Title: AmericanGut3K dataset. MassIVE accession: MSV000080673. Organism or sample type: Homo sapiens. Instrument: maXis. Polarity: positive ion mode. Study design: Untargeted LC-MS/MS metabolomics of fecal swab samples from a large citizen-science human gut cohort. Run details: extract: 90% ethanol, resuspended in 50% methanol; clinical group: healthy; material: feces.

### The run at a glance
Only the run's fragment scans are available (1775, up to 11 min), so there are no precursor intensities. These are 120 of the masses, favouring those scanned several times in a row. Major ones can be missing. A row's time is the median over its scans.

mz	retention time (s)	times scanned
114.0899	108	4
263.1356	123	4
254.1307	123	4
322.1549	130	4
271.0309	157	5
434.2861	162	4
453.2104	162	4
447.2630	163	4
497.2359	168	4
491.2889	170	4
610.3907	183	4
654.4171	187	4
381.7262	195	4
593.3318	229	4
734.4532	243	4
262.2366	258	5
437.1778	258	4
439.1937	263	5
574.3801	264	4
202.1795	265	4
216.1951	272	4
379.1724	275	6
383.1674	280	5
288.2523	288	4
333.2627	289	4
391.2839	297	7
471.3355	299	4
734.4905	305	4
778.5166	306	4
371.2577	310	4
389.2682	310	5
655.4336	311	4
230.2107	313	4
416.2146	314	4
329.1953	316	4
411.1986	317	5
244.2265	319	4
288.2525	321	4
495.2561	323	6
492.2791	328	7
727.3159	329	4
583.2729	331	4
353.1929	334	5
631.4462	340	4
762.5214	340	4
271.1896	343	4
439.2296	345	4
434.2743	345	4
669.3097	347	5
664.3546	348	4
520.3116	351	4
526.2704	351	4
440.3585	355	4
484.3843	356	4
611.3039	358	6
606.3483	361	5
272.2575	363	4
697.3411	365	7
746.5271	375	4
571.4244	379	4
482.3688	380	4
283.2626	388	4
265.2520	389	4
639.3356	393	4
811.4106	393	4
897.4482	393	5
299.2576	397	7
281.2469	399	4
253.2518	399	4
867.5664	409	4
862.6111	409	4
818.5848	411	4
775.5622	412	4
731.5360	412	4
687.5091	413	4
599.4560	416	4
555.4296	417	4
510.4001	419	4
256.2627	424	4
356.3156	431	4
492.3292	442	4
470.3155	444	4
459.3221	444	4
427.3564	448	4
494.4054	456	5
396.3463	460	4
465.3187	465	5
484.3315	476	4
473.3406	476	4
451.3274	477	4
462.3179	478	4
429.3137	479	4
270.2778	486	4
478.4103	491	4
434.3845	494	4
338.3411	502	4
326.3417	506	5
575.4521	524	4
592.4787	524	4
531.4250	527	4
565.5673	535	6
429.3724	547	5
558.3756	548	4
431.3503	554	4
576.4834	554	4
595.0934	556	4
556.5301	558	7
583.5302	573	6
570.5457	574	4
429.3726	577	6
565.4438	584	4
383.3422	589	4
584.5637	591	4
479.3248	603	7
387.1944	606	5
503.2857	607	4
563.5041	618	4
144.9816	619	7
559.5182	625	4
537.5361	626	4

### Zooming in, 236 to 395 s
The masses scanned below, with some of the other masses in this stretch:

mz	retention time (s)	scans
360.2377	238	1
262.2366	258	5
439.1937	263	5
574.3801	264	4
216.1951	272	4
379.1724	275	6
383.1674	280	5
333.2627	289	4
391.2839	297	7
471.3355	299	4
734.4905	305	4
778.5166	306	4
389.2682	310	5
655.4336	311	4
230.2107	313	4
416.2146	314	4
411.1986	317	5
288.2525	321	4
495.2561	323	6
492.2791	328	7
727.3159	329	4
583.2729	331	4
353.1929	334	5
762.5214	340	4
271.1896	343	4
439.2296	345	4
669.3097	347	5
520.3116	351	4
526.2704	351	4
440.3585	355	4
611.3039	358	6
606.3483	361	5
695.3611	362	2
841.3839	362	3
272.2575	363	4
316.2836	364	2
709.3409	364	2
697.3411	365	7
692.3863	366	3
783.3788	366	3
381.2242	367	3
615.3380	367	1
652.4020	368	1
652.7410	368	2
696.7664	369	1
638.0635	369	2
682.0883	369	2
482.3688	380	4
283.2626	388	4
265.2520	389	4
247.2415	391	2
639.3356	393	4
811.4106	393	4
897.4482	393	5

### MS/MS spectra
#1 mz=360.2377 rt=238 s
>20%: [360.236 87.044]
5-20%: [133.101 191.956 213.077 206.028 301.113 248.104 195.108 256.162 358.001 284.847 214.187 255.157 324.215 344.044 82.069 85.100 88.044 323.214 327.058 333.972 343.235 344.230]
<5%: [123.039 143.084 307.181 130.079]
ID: Best ion formula, uncertain: C18H34NO6+. (p = 0.60)

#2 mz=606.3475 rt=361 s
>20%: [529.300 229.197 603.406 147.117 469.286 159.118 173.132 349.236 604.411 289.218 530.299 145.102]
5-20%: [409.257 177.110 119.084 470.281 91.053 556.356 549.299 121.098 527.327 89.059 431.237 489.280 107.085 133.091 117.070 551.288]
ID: Best ion formula, uncertain: C29H52NO12+. A better scan would help confirm this.

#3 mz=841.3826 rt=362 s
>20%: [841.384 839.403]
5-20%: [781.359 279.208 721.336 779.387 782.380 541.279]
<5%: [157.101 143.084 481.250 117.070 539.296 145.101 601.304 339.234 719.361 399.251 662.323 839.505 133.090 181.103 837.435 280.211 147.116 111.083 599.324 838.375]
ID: Losses from the precursor: C2H4O2 to 781.359. Best ion formula, uncertain: C41H54N8NaO10+. A better scan would help confirm this. (p = 0.73)

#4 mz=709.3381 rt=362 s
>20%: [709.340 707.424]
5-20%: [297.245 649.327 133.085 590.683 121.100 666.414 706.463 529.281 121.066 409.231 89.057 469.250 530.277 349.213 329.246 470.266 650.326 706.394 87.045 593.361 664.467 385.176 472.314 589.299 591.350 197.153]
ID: Best ion formula, uncertain: C34H54NaO14+. A better scan would help confirm this.

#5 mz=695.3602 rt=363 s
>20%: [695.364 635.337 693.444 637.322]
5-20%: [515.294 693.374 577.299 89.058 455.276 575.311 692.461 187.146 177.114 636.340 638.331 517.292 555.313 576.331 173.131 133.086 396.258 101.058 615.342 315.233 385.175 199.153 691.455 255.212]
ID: Losses from the precursor: C2H4O2 to 635.337, C6H12O6 to 515.294. Best ion formula, uncertain: C36H55O13+. A better scan would help confirm this.

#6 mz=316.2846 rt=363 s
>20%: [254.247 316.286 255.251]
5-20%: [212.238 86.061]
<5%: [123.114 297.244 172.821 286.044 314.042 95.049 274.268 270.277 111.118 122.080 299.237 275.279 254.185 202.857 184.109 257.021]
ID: Best ion formula, uncertain: C18H38NO3+. This ion alone may not settle the call. (p = 0.72)

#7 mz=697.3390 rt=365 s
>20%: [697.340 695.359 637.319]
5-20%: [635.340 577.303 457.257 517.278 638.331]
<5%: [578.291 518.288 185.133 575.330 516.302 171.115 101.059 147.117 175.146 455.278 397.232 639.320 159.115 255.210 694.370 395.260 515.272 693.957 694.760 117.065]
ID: Losses from the precursor: C2H4O2 to 637.319. Best ion formula, uncertain: C33H54NaO14+. A better scan would help confirm this. (p = 0.79)

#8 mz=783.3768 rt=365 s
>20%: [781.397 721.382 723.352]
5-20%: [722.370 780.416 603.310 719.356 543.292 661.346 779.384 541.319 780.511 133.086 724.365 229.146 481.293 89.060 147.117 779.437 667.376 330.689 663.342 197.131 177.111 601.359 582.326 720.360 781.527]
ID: Losses from the precursor: C2H4O2 to 723.352, C6H12O6 to 603.310. Small ions: 147.117 C11H15+, 133.086 C6H13O3+, 89.060 C4H9O2+.

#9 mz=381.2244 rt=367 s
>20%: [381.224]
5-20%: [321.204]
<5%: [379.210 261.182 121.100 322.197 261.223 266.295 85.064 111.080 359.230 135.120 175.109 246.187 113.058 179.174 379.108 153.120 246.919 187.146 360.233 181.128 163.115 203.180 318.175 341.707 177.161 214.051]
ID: Losses from the precursor: C2H4O2 to 321.204. Best ion formula, uncertain: C19H34NaO6+.

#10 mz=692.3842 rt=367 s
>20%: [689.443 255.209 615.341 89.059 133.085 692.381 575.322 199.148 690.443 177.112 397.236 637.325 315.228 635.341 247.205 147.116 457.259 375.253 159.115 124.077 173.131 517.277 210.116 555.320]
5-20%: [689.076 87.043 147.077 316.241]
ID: Best ion formula, uncertain: C33H58NO14+. A better scan would help confirm this. (p = 0.79)

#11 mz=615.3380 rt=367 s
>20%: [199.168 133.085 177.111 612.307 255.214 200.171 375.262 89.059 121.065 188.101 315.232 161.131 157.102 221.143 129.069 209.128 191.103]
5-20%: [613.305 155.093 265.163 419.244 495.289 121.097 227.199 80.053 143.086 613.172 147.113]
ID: Best ion formula, uncertain: C31H51O12+. A better scan would help confirm this.

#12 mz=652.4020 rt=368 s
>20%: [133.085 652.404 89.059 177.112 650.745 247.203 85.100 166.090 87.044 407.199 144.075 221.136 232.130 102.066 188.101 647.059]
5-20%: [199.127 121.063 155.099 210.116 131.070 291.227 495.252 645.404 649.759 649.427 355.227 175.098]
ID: Best ion formula, uncertain: C35H58NO10+. The call may need more than this one scan.

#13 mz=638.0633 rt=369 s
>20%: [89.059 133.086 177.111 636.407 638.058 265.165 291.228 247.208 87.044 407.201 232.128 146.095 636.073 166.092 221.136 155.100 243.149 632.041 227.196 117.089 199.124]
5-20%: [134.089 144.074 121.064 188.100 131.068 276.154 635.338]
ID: Small ions: 89.059 C4H9O2+, 87.044 C4H7O2+.

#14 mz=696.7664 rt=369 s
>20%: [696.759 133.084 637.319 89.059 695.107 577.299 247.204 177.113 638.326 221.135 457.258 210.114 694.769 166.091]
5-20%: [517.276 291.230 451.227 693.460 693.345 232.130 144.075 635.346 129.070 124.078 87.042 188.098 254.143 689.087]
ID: Small ions: 144.075 C5H10N3O2+, 129.070 C10H9+, 89.059 C4H9O2+.

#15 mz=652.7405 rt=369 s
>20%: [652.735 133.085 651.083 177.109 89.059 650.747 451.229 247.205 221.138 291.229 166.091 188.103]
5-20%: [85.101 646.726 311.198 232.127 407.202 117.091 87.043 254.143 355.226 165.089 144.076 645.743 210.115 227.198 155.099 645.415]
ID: Small ions: 144.076 C5H10N3O2+, 89.059 C4H9O2+, 85.101 C6H13+.

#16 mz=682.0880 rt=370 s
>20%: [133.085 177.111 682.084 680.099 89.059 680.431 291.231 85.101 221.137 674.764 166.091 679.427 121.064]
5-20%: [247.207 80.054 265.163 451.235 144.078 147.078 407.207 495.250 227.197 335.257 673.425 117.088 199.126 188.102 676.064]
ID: Small ions: 89.059 C4H9O2+, 85.101 C6H13+.

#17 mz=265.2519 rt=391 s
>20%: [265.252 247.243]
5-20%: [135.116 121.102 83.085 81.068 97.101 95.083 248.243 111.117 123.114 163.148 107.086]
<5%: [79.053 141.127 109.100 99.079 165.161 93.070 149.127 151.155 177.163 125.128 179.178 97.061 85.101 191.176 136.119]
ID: Composition C18H33O+; not identified further. (p = 1.00) Class: Fatty Acyls.

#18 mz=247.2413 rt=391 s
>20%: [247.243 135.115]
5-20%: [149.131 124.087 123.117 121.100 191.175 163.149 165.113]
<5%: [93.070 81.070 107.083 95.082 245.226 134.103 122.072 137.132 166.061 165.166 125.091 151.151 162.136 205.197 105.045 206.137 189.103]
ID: Composition C18H31+; not identified further. A better scan would help confirm this.

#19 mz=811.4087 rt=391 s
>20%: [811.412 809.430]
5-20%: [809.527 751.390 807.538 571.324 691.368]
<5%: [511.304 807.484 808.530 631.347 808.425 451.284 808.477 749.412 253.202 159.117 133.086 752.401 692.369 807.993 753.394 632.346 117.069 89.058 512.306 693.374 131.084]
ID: Losses from the precursor: C2H4O2 to 751.390, C6H12O6 to 631.347. Best ion formula, uncertain: C39H64NaO16+. A better scan would help confirm this.

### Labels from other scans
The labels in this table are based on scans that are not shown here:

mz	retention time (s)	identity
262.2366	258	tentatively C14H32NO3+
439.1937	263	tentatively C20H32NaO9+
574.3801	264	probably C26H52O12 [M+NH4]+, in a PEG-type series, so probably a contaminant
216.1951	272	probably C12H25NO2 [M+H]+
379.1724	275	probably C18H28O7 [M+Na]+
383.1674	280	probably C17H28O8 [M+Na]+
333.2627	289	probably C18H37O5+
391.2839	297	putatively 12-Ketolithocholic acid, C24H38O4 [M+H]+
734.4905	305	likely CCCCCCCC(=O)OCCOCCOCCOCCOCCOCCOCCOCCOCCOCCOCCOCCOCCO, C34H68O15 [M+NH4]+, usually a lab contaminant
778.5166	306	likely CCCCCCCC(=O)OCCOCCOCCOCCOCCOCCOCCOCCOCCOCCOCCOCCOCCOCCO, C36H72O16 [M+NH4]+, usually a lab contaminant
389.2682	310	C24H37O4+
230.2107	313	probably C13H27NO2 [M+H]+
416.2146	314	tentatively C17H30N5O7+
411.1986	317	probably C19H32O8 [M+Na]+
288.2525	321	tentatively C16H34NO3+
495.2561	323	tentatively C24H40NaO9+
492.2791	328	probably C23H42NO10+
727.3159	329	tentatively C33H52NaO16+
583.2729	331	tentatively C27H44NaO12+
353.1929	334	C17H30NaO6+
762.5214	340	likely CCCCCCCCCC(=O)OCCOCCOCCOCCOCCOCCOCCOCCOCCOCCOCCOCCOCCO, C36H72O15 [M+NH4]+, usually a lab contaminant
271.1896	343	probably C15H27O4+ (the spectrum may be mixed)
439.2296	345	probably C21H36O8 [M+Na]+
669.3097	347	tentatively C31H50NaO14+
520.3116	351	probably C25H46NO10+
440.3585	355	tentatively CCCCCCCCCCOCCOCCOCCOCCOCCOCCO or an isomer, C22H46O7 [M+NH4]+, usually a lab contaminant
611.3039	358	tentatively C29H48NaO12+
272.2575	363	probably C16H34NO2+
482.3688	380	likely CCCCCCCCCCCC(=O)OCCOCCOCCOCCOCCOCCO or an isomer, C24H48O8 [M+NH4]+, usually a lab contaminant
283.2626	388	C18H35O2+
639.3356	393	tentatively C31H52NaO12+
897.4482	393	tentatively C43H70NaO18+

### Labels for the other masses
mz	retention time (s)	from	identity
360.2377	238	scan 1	tentatively C18H34NO6+
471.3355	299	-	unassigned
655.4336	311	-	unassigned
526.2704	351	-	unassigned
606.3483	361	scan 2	tentatively C29H52NO12+
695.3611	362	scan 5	tentatively C36H55O13+
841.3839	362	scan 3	tentatively C41H54N8NaO10+
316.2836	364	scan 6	tentatively C18H38NO3+
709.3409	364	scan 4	tentatively C34H54NaO14+
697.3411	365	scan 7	tentatively C33H54NaO14+
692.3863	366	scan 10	tentatively C33H58NO14+
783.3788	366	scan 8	unassigned
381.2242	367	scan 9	tentatively C19H34NaO6+
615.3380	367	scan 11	tentatively C31H51O12+
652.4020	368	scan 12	tentatively C35H58NO10+
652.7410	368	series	probably an ethoxylated polymer, in a series with steps of C2H4O
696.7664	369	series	probably an ethoxylated polymer, in a series with steps of C2H4O
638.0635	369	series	probably an ethoxylated polymer, in a series with steps of C2H4O
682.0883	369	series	probably an ethoxylated polymer, in a series with steps of C2H4O
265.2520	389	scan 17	C18H33O+
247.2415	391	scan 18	probably C18H31+
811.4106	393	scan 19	tentatively C39H64NaO16+